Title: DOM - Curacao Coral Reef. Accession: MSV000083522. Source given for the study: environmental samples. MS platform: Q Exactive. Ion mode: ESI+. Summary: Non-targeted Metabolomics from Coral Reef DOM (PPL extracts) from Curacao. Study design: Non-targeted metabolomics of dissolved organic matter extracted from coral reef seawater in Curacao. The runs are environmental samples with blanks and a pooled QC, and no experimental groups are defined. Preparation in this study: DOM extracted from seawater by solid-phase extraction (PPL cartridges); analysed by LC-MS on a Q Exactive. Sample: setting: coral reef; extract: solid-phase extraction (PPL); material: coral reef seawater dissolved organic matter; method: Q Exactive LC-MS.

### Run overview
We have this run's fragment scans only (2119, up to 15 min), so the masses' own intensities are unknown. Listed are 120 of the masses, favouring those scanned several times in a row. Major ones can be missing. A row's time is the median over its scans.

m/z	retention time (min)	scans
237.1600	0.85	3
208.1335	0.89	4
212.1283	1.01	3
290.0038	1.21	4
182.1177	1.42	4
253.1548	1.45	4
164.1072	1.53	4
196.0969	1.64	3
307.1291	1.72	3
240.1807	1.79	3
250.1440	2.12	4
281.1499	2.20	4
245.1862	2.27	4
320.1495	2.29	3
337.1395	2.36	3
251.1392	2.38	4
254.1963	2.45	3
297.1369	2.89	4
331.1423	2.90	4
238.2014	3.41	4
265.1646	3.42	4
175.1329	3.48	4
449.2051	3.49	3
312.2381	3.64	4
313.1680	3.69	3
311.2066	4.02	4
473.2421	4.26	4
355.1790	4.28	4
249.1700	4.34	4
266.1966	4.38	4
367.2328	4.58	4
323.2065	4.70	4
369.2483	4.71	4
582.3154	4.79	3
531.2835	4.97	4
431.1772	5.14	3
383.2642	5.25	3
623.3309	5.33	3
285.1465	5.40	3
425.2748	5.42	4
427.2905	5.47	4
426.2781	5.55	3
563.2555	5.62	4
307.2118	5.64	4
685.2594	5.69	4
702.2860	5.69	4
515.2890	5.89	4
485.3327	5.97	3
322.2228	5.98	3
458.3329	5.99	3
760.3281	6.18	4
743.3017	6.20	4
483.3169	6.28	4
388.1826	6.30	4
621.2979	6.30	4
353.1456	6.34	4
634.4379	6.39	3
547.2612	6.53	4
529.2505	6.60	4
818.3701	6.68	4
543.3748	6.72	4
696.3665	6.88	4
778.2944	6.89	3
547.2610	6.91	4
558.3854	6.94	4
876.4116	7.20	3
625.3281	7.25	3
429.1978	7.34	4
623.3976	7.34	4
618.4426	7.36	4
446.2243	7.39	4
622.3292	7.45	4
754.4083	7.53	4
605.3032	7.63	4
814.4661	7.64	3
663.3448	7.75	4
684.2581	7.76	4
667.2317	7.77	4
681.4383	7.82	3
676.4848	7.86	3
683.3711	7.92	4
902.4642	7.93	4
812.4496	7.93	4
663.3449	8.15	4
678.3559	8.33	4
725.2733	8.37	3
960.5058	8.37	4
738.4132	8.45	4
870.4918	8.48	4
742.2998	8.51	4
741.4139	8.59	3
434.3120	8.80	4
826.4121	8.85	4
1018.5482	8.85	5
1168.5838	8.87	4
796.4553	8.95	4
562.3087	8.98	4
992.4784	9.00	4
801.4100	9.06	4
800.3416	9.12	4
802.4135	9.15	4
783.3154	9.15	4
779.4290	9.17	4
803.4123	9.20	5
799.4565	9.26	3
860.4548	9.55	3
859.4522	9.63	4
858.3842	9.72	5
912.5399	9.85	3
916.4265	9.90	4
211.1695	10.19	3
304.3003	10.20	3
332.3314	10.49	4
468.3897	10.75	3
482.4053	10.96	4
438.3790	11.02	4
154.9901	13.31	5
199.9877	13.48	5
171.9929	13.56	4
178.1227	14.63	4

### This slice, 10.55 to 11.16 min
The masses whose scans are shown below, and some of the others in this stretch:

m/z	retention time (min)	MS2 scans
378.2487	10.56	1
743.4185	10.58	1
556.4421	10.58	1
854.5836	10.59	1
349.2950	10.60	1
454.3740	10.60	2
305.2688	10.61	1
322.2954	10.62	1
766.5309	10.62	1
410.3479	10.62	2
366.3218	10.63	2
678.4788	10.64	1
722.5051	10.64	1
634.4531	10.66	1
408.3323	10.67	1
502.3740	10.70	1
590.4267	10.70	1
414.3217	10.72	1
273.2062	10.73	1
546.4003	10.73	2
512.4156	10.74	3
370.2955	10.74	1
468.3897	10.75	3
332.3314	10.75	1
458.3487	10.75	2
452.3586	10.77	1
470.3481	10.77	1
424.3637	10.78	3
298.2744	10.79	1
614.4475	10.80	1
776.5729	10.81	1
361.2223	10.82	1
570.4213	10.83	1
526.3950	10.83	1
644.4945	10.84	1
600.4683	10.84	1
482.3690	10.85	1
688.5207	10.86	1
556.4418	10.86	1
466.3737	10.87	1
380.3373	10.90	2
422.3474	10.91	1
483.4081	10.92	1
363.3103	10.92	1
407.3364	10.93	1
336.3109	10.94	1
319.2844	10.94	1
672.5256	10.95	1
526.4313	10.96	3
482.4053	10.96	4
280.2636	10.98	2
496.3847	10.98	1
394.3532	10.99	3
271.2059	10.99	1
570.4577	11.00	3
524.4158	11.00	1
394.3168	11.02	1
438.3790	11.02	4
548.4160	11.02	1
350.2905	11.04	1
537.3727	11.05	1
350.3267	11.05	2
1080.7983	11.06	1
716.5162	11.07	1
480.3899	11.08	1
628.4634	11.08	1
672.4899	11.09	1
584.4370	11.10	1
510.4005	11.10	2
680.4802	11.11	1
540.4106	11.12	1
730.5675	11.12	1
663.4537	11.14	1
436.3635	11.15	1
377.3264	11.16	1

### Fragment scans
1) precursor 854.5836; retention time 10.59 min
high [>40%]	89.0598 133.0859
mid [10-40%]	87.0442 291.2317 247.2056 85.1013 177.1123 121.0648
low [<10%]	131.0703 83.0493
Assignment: Tentatively CCCCCCCCCc1ccc(OCCOCCOCCOCCOCCOCCOCCOCCOCCOCCOCCOCCOCCOCCO)cc1 or a related isomer (C43H80O15, [M+NH4]+). Confidence 0.52.
Chance of each structure for C43H80O15 [M+NH4]+:
- CCCCCCCCCc1ccc(OCCOCCOCCOCCOCCOCCOCCOCCOCCOCCOCCOCCOCCOCCO)cc1: 0.33
- CCC(C)CCC(CC)c1ccc(OCCOCCOCCOCCOCCOCCOCCOCCOCCOCCOCCOCCOCCOCCO)cc1: 0.06
- CCCCCCC(C)(C)c1ccc(OCCOCCOCCOCCOCCOCCOCCOCCOCCOCCOCCOCCOCCOCCO)cc1: 0.04
- something else: 0.57
Peaks:
- 291.2317 C19H31O2+
- 247.2056 C17H27O+
- 177.1123 C8H17O4+
- 133.0859 C6H13O3+
- 131.0703 C6H11O3+
- 121.0648 C8H9O+
- 89.0598 C4H9O2+
- 87.0442 C4H7O2+
- 85.1013 C6H13+
- 83.0493 C5H7O+

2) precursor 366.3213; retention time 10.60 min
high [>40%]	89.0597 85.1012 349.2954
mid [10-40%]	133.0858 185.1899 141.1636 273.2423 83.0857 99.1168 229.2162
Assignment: Losses from the precursor: NH3 to 349.2954. By mass alone: 141.1636 C10H21+, 133.0858 C6H13O3+, 99.1168 C7H15+, 89.0597 C4H9O2+, 85.1012 C6H13+, 83.0857 C6H11+.

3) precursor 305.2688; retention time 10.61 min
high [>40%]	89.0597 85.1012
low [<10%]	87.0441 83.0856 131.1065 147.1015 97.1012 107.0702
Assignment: Likely formula C17H36O4 ([M+H]+, ion C17H37O4+). Confidence 0.99.
Chance of each structure for C17H36O4 [M+H]+:
- CCCCCCCCCCOCCOCCOCC(C)O (in silico): 0.17
- CCCCCCCCCCOCCOCCOCCCO (in silico): 0.03
- something else: 0.80
Peaks:
- 131.1065 C7H15O2+
- 87.0441 C4H7O2+
- 85.1012 C6H13+
- 83.0856 C6H11+

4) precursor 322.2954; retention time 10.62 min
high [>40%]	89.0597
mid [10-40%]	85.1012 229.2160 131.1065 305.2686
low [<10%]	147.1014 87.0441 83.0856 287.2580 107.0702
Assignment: Comes out with scan 3, and the two masses fit one molecule, C17H36O4, as [M+H]+ there and [M+NH4]+ here. The ion is then C17H40NO4+.
Chance of each structure for C17H36O4 [M+NH4]+:
- CCCCCCCCCCOCCOCCOCC(C)O (in silico): 0.16
- something else: 0.84
Peaks:
- 305.2686 C17H37O4+
- 287.2580 C17H35O3+
- 229.2160 C14H29O2+
- 147.1014 C7H15O3+
- 131.1065 C7H15O2+
- 87.0441 C4H7O2+
- 85.1012 C6H13+
- 83.0856 C6H11+

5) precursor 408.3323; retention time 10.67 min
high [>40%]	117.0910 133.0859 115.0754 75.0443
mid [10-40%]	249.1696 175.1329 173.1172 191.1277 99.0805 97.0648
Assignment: Likely formula C21H42O6 ([M+NH4]+, ion C21H46NO6+). Confidence 0.98.
Peaks:
- 249.1696 C12H25O5+
- 191.1277 C9H19O4+
- 175.1329 C9H19O3+
- 173.1172 C9H17O3+
- 117.0910 C6H13O2+
- 115.0754 C6H11O2+
- 99.0805 C6H11O+
- 97.0648 C6H9O+
- 75.0443 C3H7O2+

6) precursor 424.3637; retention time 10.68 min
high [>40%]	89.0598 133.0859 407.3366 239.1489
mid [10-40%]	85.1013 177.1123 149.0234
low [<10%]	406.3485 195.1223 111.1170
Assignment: Likely Laureth-5, CCCCCCCCCCCCOCCOCCOCCOCCOCCO or a close isomer (C22H46O6, [M+NH4]+). Confidence 0.81.
Peaks:
- 407.3366 C22H47O6+
- 239.1489 C10H23O6+
- 195.1223 C8H19O5+
- 111.1170 C8H15+
- 85.1013 C6H13+

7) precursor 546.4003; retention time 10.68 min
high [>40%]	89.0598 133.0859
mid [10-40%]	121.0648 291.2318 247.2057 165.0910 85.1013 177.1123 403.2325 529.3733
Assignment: Tentatively CCCCCCCCCc1ccc(OCCOCCOCCOCCOCCOCCOCCO)cc1 or a related isomer (C29H52O8, [M+NH4]+). Confidence 0.52.
Chance of each structure for C29H52O8 [M+NH4]+:
- CCCCCCCCCc1ccc(OCCOCCOCCOCCOCCOCCOCCO)cc1: 0.22
- CCCCCCC(C)(C)c1ccc(OCCOCCOCCOCCOCCOCCOCCO)cc1: 0.18
- something else: 0.60
Peaks:
- 529.3733 C29H53O8+
- 403.2325 C20H35O8+
- 291.2318 C19H31O2+
- 247.2057 C17H27O+
- 165.0910 C10H13O2+
- 121.0648 C8H9O+
- 85.1013 C6H13+

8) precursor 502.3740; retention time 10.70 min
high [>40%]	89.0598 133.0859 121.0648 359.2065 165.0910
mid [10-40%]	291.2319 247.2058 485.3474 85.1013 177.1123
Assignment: Likely formula C27H48O7 ([M+NH4]+, ion C27H52NO7+). Confidence 1.00. Class: Benzene and substituted derivatives.
Chance of each structure for C27H48O7 [M+NH4]+:
- CCCCCCC(C)(C)c1ccc(OCCOCCOCCOCCOCCOCCO)cc1: 0.21
- CCCCCCCCCc1ccc(OCCOCCOCCOCCOCCOCCO)cc1: 0.14
- something else: 0.65
Peaks:
- 485.3474 C27H49O7+
- 359.2065 C18H31O7+
- 247.2058 C17H27O+
- 165.0910 C10H13O2+
- 121.0648 C8H9O+
- 85.1013 C6H13+

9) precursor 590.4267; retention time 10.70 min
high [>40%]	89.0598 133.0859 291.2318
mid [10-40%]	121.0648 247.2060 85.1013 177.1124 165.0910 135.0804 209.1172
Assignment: Tentatively CCCCCCCCCc1ccc(OCCOCCOCCOCCOCCOCCOCCOCCO)cc1 or a related isomer (C31H56O9, [M+NH4]+). Confidence 0.52. Class: Phenol ethers.
Chance of each structure for C31H56O9 [M+NH4]+:
- CCCCCCCCCc1ccc(OCCOCCOCCOCCOCCOCCOCCOCCO)cc1: 0.30
- CCCCCCC(C)(C)c1ccc(OCCOCCOCCOCCOCCOCCOCCOCCO)cc1: 0.20
- something else: 0.50
Peaks:
- 291.2318 C19H31O2+
- 247.2060 C17H27O+
- 209.1172 C12H17O3+
- 165.0910 C10H13O2+
- 135.0804 C9H11O+
- 121.0648 C8H9O+
- 85.1013 C6H13+

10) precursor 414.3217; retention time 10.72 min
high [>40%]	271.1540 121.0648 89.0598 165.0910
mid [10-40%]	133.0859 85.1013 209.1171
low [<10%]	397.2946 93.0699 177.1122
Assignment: Likely formula C23H40O5 ([M+NH4]+, ion C23H44NO5+). Confidence 1.00.
Peaks:
- 397.2946 C23H41O5+
- 271.1540 C14H23O5+
- 209.1171 C12H17O3+
- 165.0910 C10H13O2+
- 121.0648 C8H9O+
- 93.0699 C7H9+
- 85.1013 C6H13+

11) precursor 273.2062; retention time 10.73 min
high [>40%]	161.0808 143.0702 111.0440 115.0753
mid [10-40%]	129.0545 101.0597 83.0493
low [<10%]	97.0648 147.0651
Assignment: Likely formula C15H28O4 ([M+H]+, ion C15H29O4+). Confidence 0.99. Class: Fatty Acyls.
Peaks:
- 161.0808 C7H13O4+
- 147.0651 C6H11O4+
- 143.0702 C7H11O3+
- 129.0545 C6H9O3+
- 115.0753 C6H11O2+
- 111.0440 C6H7O2+
- 101.0597 C5H9O2+
- 97.0648 C6H9O+
- 83.0493 C5H7O+

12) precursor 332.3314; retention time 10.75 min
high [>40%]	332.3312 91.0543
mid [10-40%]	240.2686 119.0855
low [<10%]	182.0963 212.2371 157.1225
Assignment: Ion formula C23H42N+; adduct and structure open. Confidence 1.00.
Peaks:
- 332.3312 C23H42N+ precursor
- 240.2686 C16H34N+
- 212.2371 C14H30N+
- 119.0855 C9H11+
- 91.0543 C7H7+

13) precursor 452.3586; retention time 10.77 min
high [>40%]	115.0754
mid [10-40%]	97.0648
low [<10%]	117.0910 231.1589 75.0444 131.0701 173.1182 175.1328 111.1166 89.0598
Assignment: Tentative formulas, best first: C23H50NO7+, score 0.66. Top candidate: [M+NH4]+ of C23H46O7. If C23H50NO7+: fragments: 231.1589 C12H23O4+, 173.1182 C9H17O3+, 131.0701 C6H11O3+, 117.0910 C6H13O2+, 115.0754 C6H11O2+, 97.0648 C6H9O+, 75.0444 C3H7O2+.

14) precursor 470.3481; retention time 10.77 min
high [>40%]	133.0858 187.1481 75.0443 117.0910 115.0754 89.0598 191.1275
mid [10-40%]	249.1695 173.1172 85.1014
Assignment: Best ion formula, uncertain: C26H48NO6+. Confidence 0.88.
Peaks:
- 249.1695 C12H25O5+
- 191.1275 C9H19O4+
- 187.1481 C14H19+
- 173.1172 C9H17O3+
- 117.0910 C6H13O2+
- 115.0754 C6H11O2+
- 85.1014 C6H13+
- 75.0443 C3H7O2+

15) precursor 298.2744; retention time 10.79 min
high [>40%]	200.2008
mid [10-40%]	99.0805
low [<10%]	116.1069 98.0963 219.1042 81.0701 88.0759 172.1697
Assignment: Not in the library, but it fragments like amylamine-C12:0 (CCCCCCCCCCCC(=O)NCCCCC) offset by +27.9949 = +CO. Formula C18H35NO2, [M+H]+. The scaffold is a hypothesis.
Peaks:
- 200.2008 C12H26NO+
- 172.1697 C10H22NO+
- 116.1069 C6H14NO+
- 99.0805 C6H11O+
- 88.0759 C4H10NO+
- 81.0701 C6H9+

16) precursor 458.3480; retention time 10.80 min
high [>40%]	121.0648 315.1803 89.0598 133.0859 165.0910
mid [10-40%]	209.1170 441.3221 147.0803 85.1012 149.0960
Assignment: Ion formula C25H48NO6+; adduct and structure open. Confidence 1.00. Class: Benzene and substituted derivatives.
Peaks:
- 441.3221 C25H45O6+
- 315.1803 C16H27O6+
- 209.1170 C12H17O3+
- 165.0910 C10H13O2+
- 149.0960 C10H13O+
- 147.0803 C10H11O+
- 121.0648 C8H9O+
- 85.1012 C6H13+

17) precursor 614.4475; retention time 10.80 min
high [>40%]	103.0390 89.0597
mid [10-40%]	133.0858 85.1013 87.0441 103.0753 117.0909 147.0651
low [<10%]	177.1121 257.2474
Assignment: Tentatively CCCCCCCCCCCCOCCOCCOCCOCCOCCOCCOCCOCCOCC(=O)O or a related isomer (C30H60O11, [M+NH4]+). Confidence 0.67.
Peaks:
- 257.2474 C16H33O2+
- 177.1121 C8H17O4+
- 147.0651 C6H11O4+
- 133.0858 C6H13O3+
- 117.0909 C6H13O2+
- 103.0753 C5H11O2+
- 103.0390 C4H7O3+
- 89.0597 C4H9O2+
- 87.0441 C4H7O2+
- 85.1013 C6H13+

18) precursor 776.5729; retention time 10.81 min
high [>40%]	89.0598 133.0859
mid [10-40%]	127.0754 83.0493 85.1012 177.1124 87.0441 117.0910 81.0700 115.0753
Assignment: Likely formula C38H78O14 ([M+NH4]+, ion C38H82NO14+). Confidence 0.85.
Peaks:
- 177.1124 C8H17O4+
- 133.0859 C6H13O3+
- 127.0754 C7H11O2+
- 117.0910 C6H13O2+
- 115.0753 C6H11O2+
- 89.0598 C4H9O2+
- 87.0441 C4H7O2+
- 85.1012 C6H13+
- 83.0493 C5H7O+
- 81.0700 C6H9+

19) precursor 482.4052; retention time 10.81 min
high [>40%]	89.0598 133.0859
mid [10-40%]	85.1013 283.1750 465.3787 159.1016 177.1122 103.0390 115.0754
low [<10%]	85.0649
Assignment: Likely formula C25H52O7 ([M+NH4]+, ion C25H56NO7+). Confidence 0.96.
Peaks:
- 465.3787 C25H53O7+
- 283.1750 C12H27O7+
- 159.1016 C8H15O3+
- 115.0754 C6H11O2+
- 103.0390 C4H7O3+
- 85.1013 C6H13+
- 85.0649 C5H9O+

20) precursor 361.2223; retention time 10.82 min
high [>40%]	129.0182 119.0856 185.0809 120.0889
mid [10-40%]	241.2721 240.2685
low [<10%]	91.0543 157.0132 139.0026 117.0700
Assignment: [M+H]+ of C18H32O7; best candidate, uncertain: Tributyl citrate, CCCCOC(=O)CC(O)(CC(=O)OCCCC)C(=O)OCCCC. Confidence 0.58.
Chance of each structure for C18H32O7 [M+H]+:
- Tributyl citrate, CCCCOC(=O)CC(O)(CC(=O)OCCCC)C(=O)OCCCC: 0.58
- dibutyl 2-(1-butylperoxyethenyl)-2-hydroxybutanedioate, C=C(OOCCCC)C(O)(CC(=O)OCCCC)C(=O)OCCCC: 0.12
- tris(2-methylpropyl) 2-hydroxypropane-1,2,3-tricarboxylate, CC(C)COC(=O)CC(O)(CC(=O)OCC(C)C)C(=O)OCC(C)C: 0.09
- CCCCOC(=O)CC(O)(CC(=O)OCC(C)C)C(=O)OCCCC: 0.04
- CCCCOC(=O)CC(O)(CC(=O)OCC(C)C)C(=O)OCC(C)C: 0.04
- something else: 0.13
Peaks:
- 185.0809 C9H13O4+
- 157.0132 C6H5O5+
- 129.0182 C5H5O4+
- 119.0856 C9H11+
- 91.0543 C7H7+

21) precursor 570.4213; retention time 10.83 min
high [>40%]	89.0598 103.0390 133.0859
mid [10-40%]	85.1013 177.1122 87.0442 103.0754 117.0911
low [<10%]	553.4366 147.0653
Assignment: Tentatively CCCCCCCCCCCCOCCOCCOCCOCCOCCOCCOCCOCC(=O)O or a related isomer (C28H56O10, [M+NH4]+). Confidence 0.53.
Peaks:
- 177.1122 C8H17O4+
- 147.0653 C6H11O4+
- 133.0859 C6H13O3+
- 117.0911 C6H13O2+
- 103.0754 C5H11O2+
- 103.0390 C4H7O3+
- 89.0598 C4H9O2+
- 87.0442 C4H7O2+
- 85.1013 C6H13+

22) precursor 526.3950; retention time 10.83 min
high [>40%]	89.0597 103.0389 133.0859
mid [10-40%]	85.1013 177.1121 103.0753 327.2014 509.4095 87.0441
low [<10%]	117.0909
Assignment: Likely formula C26H52O9 ([M+NH4]+, ion C26H56NO9+). Confidence 0.97.
Chance of each structure for C26H52O9 [M+NH4]+:
- CCCCCCCCCCCCOCCOCCOCCOCCOCCOCCOCC(=O)O: 0.18
- something else: 0.82
Peaks:
- 327.2014 C14H31O8+
- 177.1121 C8H17O4+
- 133.0859 C6H13O3+
- 117.0909 C6H13O2+
- 103.0753 C5H11O2+
- 103.0389 C4H7O3+
- 89.0597 C4H9O2+
- 87.0441 C4H7O2+
- 85.1013 C6H13+

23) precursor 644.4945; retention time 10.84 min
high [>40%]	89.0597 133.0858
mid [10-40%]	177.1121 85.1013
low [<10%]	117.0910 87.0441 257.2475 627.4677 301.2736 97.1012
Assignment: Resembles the [M+NH4]+ spectrum of Polidocanol (CCCCCCCCCCCCOCCOCCOCCOCCOCCOCCOCCOCCOCCO, m/z 600.4681); the precursor differs by +C2H4O. Likely C32H66O11, observed as [M+NH4]+. Treat the relationship as a lead only.
Peaks:
- 627.4677 C32H67O11+
- 301.2736 C18H37O3+
- 257.2475 C16H33O2+
- 177.1121 C8H17O4+
- 133.0858 C6H13O3+
- 117.0910 C6H13O2+
- 97.1012 C7H13+
- 89.0597 C4H9O2+
- 87.0441 C4H7O2+
- 85.1013 C6H13+

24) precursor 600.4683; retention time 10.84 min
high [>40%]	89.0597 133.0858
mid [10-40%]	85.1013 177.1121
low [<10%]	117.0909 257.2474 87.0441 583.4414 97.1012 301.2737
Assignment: Tentatively CCCCCCCCCCOCC(C)OCC(C)OCCOCCOCCOCCOCCOCCOCCO or a related isomer (C30H62O10, [M+NH4]+). Confidence 0.50.
Peaks:
- 583.4414 C30H63O10+
- 301.2737 C18H37O3+
- 257.2474 C16H33O2+
- 177.1121 C8H17O4+
- 133.0858 C6H13O3+
- 117.0909 C6H13O2+
- 97.1012 C7H13+
- 89.0597 C4H9O2+
- 87.0441 C4H7O2+
- 85.1013 C6H13+

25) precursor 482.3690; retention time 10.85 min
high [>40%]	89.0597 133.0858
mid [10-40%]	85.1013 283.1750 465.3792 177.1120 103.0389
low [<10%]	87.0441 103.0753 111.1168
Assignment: Likely formula C24H48O8 ([M+NH4]+, ion C24H52NO8+). Confidence 0.82.
Chance of each structure for C24H48O8 [M+NH4]+:
- 3,6,9,12,15,18-Hexaoxatriacontanoic acid, CCCCCCCCCCCCOCCOCCOCCOCCOCCOCC(=O)O: 0.24
- something else: 0.76
Peaks:
- 283.1750 C12H27O7+
- 177.1120 C8H17O4+
- 133.0858 C6H13O3+
- 111.1168 C8H15+
- 103.0753 C5H11O2+
- 103.0389 C4H7O3+
- 89.0597 C4H9O2+
- 87.0441 C4H7O2+
- 85.1013 C6H13+

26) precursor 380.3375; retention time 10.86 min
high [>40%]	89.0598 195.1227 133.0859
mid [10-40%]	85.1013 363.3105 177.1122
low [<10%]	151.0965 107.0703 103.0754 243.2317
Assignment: Losses from the precursor: NH3 to 363.3105. By mass alone: 151.0965 C6H15O4+, 133.0859 C6H13O3+, 107.0703 C4H11O3+, 103.0754 C5H11O2+, 89.0598 C4H9O2+, 85.1013 C6H13+.

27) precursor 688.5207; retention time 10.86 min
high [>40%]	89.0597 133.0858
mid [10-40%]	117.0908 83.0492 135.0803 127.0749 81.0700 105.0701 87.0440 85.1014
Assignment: Likely formula C34H70O12 ([M+NH4]+, ion C34H74NO12+). Confidence 0.74.
Chance of each structure for C34H70O12 [M+NH4]+:
- CCCCCCCCCCCCOCCOCCOCCOCCOCCOCCOCCOCCOCCOCCOCCO: 0.15
- something else: 0.85
Peaks:
- 135.0803 C9H11O+
- 133.0858 C6H13O3+
- 127.0749 C7H11O2+
- 117.0908 C6H13O2+
- 105.0701 C8H9+
- 89.0597 C4H9O2+
- 87.0440 C4H7O2+
- 85.1014 C6H13+
- 83.0492 C5H7O+
- 81.0700 C6H9+

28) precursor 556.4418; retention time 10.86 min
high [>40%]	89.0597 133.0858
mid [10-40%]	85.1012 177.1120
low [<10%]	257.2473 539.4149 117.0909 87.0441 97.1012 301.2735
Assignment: Tentatively Octaethylene glycol monododecyl ether, CCCCCCCCCCCCOCCOCCOCCOCCOCCOCCOCCOCCO or a related isomer (C28H58O9, [M+NH4]+). Confidence 0.58.
Peaks:
- 539.4149 C28H59O9+
- 257.2473 C16H33O2+
- 177.1120 C8H17O4+
- 133.0858 C6H13O3+
- 117.0909 C6H13O2+
- 97.1012 C7H13+
- 89.0597 C4H9O2+
- 87.0441 C4H7O2+
- 85.1012 C6H13+

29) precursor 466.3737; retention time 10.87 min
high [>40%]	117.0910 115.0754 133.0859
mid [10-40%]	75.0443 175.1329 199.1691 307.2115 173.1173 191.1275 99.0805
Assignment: Likely formula C24H48O7 ([M+NH4]+, ion C24H52NO7+). Confidence 1.00.
Peaks:
- 307.2115 C15H31O6+
- 199.1691 C12H23O2+
- 191.1275 C9H19O4+
- 175.1329 C9H19O3+
- 173.1173 C9H17O3+
- 117.0910 C6H13O2+
- 115.0754 C6H11O2+
- 99.0805 C6H11O+
- 75.0443 C3H7O2+

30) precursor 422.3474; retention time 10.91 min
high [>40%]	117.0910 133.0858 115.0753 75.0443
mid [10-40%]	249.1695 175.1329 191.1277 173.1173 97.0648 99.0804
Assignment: Likely formula C22H44O6 ([M+NH4]+, ion C22H48NO6+). Confidence 0.87.
Peaks:
- 249.1695 C12H25O5+
- 191.1277 C9H19O4+
- 175.1329 C9H19O3+
- 173.1173 C9H17O3+
- 117.0910 C6H13O2+
- 115.0753 C6H11O2+
- 99.0804 C6H11O+
- 97.0648 C6H9O+
- 75.0443 C3H7O2+

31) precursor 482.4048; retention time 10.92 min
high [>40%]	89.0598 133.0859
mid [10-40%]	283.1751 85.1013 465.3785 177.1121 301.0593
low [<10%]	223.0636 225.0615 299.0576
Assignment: Likely formula C25H52O7 ([M+NH4]+, ion C25H56NO7+). Confidence 0.97.
Peaks:
- 465.3785 C25H53O7+
- 283.1751 C12H27O7+
- 85.1013 C6H13+

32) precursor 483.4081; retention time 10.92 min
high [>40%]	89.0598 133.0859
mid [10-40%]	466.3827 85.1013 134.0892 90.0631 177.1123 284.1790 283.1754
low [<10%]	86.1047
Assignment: Best ion formula, uncertain: C25H56NO7+. What was isolated is the M+1 isotope of that ion. Confidence 0.71.

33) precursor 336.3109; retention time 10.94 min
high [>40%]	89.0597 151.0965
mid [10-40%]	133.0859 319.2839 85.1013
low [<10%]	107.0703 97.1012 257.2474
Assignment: Likely Triethylene Glycol Monododecyl Ether, CCCCCCCCCCCCOCCOCCOCCO or a close isomer (C18H38O4, [M+NH4]+). Confidence 0.72. Class: Organooxygen compounds.
Peaks:
- 319.2839 C18H39O4+
- 151.0965 C6H15O4+
- 107.0703 C4H11O3+
- 85.1013 C6H13+

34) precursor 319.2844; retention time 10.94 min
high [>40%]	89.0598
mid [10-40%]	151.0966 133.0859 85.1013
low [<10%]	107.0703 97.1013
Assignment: Elutes with scan 33, and the two masses fit one molecule, C18H38O4, as [M+NH4]+ there and [M+H]+ here. [M+H]+ of Triethylene Glycol Monododecyl Ether (C18H38O4); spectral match. CCCCCCCCCCCCOCCOCCOCCO The spectrum does not place double bonds or branches.
Peaks:
- 151.0966 C6H15O4+
- 107.0703 C4H11O3+
- 97.1013 C7H13+
- 85.1013 C6H13+

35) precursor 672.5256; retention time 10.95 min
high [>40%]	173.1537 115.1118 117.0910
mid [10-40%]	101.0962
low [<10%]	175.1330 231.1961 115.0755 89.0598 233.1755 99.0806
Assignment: Likely formula C34H70O11 ([M+NH4]+, ion C34H74NO11+). Confidence 0.95. Class: Organooxygen compounds.
Chance of each structure for C34H70O11 [M+NH4]+:
- CCCCOC(C)COC(C)COC(C)COC(C)COC(C)COC(C)COC(C)COC(C)COC(C)COC(C)CO: 0.15
- CCCCOCC(C)OCC(C)OCC(C)OCC(C)OCC(C)OCC(C)OCC(C)OCC(C)OCC(C)OCC(C)O (in silico): 0.12
- something else: 0.73
Peaks:
- 231.1961 C13H27O3+
- 175.1330 C9H19O3+
- 173.1537 C10H21O2+
- 117.0910 C6H13O2+
- 115.1118 C7H15O+
- 115.0755 C6H11O2+
- 101.0962 C6H13O+
- 89.0598 C4H9O2+

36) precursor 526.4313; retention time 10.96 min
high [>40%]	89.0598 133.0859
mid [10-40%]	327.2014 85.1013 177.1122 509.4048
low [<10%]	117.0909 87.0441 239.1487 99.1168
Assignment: Likely formula C27H56O8 ([M+NH4]+, ion C27H60NO8+). Confidence 0.96.
Chance of each structure for C27H56O8 [M+NH4]+:
- CCCCCCCCCCCCCOCCOCCOCCOCCOCCOCCOCCO: 0.19
- CCCCCCCCCCCC(C)OCCOCCOCCOCCOCCOCCOCCO (in silico): 0.10
- something else: 0.71
Peaks:
- 509.4048 C27H57O8+
- 327.2014 C14H31O8+
- 239.1487 C10H23O6+
- 117.0909 C6H13O2+
- 87.0441 C4H7O2+
- 85.1013 C6H13+

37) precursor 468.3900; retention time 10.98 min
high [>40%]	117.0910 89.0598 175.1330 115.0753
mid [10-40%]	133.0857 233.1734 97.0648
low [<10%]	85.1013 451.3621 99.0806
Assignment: Likely formula C24H50O7 ([M+NH4]+, ion C24H54NO7+). Confidence 0.72.
Peaks:
- 451.3621 C24H51O7+
- 175.1330 C9H19O3+
- 117.0910 C6H13O2+
- 115.0753 C6H11O2+
- 99.0806 C6H11O+
- 97.0648 C6H9O+
- 85.1013 C6H13+

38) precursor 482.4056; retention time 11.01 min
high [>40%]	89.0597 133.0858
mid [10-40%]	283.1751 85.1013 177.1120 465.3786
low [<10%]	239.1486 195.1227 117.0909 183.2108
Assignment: Likely formula C25H52O7 ([M+NH4]+, ion C25H56NO7+). Confidence 0.99.
Peaks:
- 465.3786 C25H53O7+
- 283.1751 C12H27O7+
- 239.1486 C10H23O6+
- 195.1227 C8H19O5+
- 85.1013 C6H13+

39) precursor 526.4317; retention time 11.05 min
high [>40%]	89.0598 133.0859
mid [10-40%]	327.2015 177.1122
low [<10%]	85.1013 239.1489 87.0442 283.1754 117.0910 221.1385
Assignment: Likely formula C27H56O8 ([M+NH4]+, ion C27H60NO8+). Confidence 0.99. Class: Organooxygen compounds.
Chance of each structure for C27H56O8 [M+NH4]+:
- CCCCCCCCCCCCCOCCOCCOCCOCCOCCOCCOCCO: 0.19
- CCCCCCCCCCCC(C)OCCOCCOCCOCCOCCOCCOCCO (in silico): 0.10
- something else: 0.71
Peaks:
- 327.2015 C14H31O8+
- 85.1013 C6H13+

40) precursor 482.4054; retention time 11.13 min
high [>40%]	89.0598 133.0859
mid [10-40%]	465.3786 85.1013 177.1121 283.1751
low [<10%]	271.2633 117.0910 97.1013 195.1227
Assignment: Likely formula C25H52O7 ([M+NH4]+, ion C25H56NO7+). Confidence 0.99. Class: Organooxygen compounds.
Peaks:
- 465.3786 C25H53O7+
- 283.1751 C12H27O7+
- 85.1013 C6H13+

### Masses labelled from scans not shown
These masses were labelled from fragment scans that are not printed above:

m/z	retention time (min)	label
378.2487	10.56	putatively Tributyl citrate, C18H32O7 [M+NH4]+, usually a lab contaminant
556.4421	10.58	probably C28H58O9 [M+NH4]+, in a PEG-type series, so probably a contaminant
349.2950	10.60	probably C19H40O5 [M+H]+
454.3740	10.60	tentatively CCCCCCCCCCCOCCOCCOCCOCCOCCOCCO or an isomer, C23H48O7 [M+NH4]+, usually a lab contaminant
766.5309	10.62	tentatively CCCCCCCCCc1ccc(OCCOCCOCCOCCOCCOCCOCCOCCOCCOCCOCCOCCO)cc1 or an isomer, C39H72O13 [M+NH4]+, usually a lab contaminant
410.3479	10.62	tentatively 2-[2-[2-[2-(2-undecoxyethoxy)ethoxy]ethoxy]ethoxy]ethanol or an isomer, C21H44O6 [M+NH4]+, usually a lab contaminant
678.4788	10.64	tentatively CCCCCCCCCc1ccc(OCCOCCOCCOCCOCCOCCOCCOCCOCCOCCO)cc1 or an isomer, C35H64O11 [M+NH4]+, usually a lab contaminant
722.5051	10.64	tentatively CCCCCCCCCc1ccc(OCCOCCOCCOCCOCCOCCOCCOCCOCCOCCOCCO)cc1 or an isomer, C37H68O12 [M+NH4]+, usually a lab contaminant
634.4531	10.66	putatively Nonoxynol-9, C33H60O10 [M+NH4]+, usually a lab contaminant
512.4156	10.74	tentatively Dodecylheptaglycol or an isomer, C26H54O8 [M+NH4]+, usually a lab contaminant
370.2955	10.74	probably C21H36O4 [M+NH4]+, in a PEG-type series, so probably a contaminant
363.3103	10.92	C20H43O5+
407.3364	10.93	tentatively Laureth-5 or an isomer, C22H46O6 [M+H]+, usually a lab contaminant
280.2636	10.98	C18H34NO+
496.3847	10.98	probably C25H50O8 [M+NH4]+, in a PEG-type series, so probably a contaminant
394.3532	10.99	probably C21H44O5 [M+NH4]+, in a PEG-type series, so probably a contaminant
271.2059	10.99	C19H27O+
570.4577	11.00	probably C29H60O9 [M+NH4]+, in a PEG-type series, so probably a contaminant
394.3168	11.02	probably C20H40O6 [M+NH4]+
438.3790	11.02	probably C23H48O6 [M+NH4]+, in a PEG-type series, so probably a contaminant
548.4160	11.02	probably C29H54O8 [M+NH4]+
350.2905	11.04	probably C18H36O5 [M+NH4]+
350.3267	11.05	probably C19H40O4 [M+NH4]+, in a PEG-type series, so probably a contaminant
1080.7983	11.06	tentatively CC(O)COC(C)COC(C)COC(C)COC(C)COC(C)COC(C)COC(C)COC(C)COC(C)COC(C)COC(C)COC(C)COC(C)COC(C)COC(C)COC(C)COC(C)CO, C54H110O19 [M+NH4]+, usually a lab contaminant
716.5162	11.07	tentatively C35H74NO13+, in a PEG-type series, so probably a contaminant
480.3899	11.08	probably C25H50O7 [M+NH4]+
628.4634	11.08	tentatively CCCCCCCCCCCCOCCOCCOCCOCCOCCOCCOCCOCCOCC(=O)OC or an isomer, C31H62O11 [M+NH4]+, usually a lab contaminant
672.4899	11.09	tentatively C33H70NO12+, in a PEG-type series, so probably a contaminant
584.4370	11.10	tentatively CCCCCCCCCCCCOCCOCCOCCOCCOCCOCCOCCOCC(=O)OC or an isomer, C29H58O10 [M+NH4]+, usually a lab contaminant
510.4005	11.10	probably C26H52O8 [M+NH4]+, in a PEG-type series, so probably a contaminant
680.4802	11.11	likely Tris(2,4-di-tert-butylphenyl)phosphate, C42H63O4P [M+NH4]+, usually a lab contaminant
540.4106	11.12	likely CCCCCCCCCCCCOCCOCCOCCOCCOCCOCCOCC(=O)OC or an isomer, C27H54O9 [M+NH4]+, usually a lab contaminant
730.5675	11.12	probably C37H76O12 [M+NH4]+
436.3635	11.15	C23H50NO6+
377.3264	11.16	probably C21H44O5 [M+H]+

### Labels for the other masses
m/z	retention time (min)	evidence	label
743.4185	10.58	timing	probably [2M+Na]+ of the molecule that gives 378.2487 (putatively Tributyl citrate), usually a lab contaminant
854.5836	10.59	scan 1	tentatively CCCCCCCCCc1ccc(OCCOCCOCCOCCOCCOCCOCCOCCOCCOCCOCCOCCOCCOCCO)cc1 or an isomer, C43H80O15 [M+NH4]+, usually a lab contaminant
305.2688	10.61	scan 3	probably C17H36O4 [M+H]+
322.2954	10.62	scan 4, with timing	probably [M+NH4]+ of the molecule that gives 305.2688 (C17H36O4)
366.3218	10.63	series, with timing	probably [M+NH4]+ of the molecule that gives 349.2950 (C19H40O5)
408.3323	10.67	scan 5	probably C21H42O6 [M+NH4]+, in a PEG-type series, so probably a contaminant
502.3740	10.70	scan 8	probably C27H48O7 [M+NH4]+, in a PEG-type series, so probably a contaminant
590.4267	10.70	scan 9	tentatively CCCCCCCCCc1ccc(OCCOCCOCCOCCOCCOCCOCCOCCO)cc1 or an isomer, C31H56O9 [M+NH4]+, usually a lab contaminant
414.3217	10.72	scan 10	probably C23H40O5 [M+NH4]+, in a PEG-type series, so probably a contaminant
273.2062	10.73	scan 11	probably C15H28O4 [M+H]+
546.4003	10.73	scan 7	tentatively CCCCCCCCCc1ccc(OCCOCCOCCOCCOCCOCCOCCO)cc1 or an isomer, C29H52O8 [M+NH4]+, usually a lab contaminant
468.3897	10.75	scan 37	probably C24H50O7 [M+NH4]+, in a PEG-type series, so probably a contaminant
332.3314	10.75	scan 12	C23H42N+
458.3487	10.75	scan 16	C25H48NO6+, in a PEG-type series, so probably a contaminant
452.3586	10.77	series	probably a PEG-type polymer or detergent, in a series 44.026 Da apart in neutral mass
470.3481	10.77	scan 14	tentatively C26H48NO6+
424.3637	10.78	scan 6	likely Laureth-5 or an isomer, C22H46O6 [M+NH4]+, usually a lab contaminant
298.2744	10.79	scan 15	probably C18H35NO2 [M+H]+
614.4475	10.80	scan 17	tentatively CCCCCCCCCCCCOCCOCCOCCOCCOCCOCCOCCOCCOCC(=O)O or an isomer, C30H60O11 [M+NH4]+, usually a lab contaminant
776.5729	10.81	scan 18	probably C38H78O14 [M+NH4]+
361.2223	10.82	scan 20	tentatively Tributyl citrate, C18H32O7 [M+H]+, usually a lab contaminant
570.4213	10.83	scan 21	tentatively CCCCCCCCCCCCOCCOCCOCCOCCOCCOCCOCCOCC(=O)O or an isomer, C28H56O10 [M+NH4]+, usually a lab contaminant
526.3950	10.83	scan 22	probably C26H52O9 [M+NH4]+
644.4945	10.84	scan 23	probably C32H66O11 [M+NH4]+, in a PEG-type series, so probably a contaminant
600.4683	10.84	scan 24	tentatively CCCCCCCCCCOCC(C)OCC(C)OCCOCCOCCOCCOCCOCCOCCO or an isomer, C30H62O10 [M+NH4]+, usually a lab contaminant
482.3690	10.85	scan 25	probably C24H48O8 [M+NH4]+
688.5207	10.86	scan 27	probably C34H70O12 [M+NH4]+, in a PEG-type series, so probably a contaminant
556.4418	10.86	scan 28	tentatively Octaethylene glycol monododecyl ether or an isomer, C28H58O9 [M+NH4]+, usually a lab contaminant
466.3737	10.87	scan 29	probably C24H48O7 [M+NH4]+, in a PEG-type series, so probably a contaminant
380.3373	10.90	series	probably a PEG-type polymer or detergent, in a series 44.026 Da apart in neutral mass
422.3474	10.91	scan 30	probably C22H44O6 [M+NH4]+, in a PEG-type series, so probably a contaminant
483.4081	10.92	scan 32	perhaps an isotope peak of C25H56NO7+
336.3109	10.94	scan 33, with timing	probably [M+NH4]+ of the molecule that gives 319.2844 (putatively Triethylene Glycol Monododecyl Ether or an isomer), usually a lab contaminant
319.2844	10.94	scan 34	putatively Triethylene Glycol Monododecyl Ether or an isomer, C18H38O4 [M+H]+, usually a lab contaminant
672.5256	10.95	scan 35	probably C34H70O11 [M+NH4]+, in a PEG-type series, so probably a contaminant
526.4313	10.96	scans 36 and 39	probably C27H56O8 [M+NH4]+, in a PEG-type series, so probably a contaminant
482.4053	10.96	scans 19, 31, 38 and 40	probably C25H52O7 [M+NH4]+, in a PEG-type series, so probably a contaminant
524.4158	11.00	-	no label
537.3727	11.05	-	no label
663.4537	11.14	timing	probably [M+H]+ of the molecule that gives 680.4802 (likely Tris(2,4-di-tert-butylphenyl)phosphate), usually a lab contaminant

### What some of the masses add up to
- At 10.56 min, 2 masses probably come from one molecule, putatively Tributyl citrate (C18H32O7), usually a lab contaminant: 378.2487 [M+NH4]+ and 743.4185 [2M+Na]+.
- At 10.60 min, 2 masses probably come from one molecule, C19H40O5: 349.2950 [M+H]+ and 366.3218 [M+NH4]+.
- At 10.61 min, 2 masses probably come from one molecule, C17H36O4: 305.2688 [M+H]+ and 322.2954 [M+NH4]+.
- At 10.94 min, 2 masses probably come from one molecule, putatively Triethylene Glycol Monododecyl Ether or an isomer (C18H38O4), usually a lab contaminant: 319.2844 [M+H]+ and 336.3109 [M+NH4]+.
- At 11.11 min, 2 masses probably come from one molecule, likely Tris(2,4-di-tert-butylphenyl)phosphate (C42H63O4P), usually a lab contaminant: 680.4802 [M+NH4]+ and 663.4537 [M+H]+.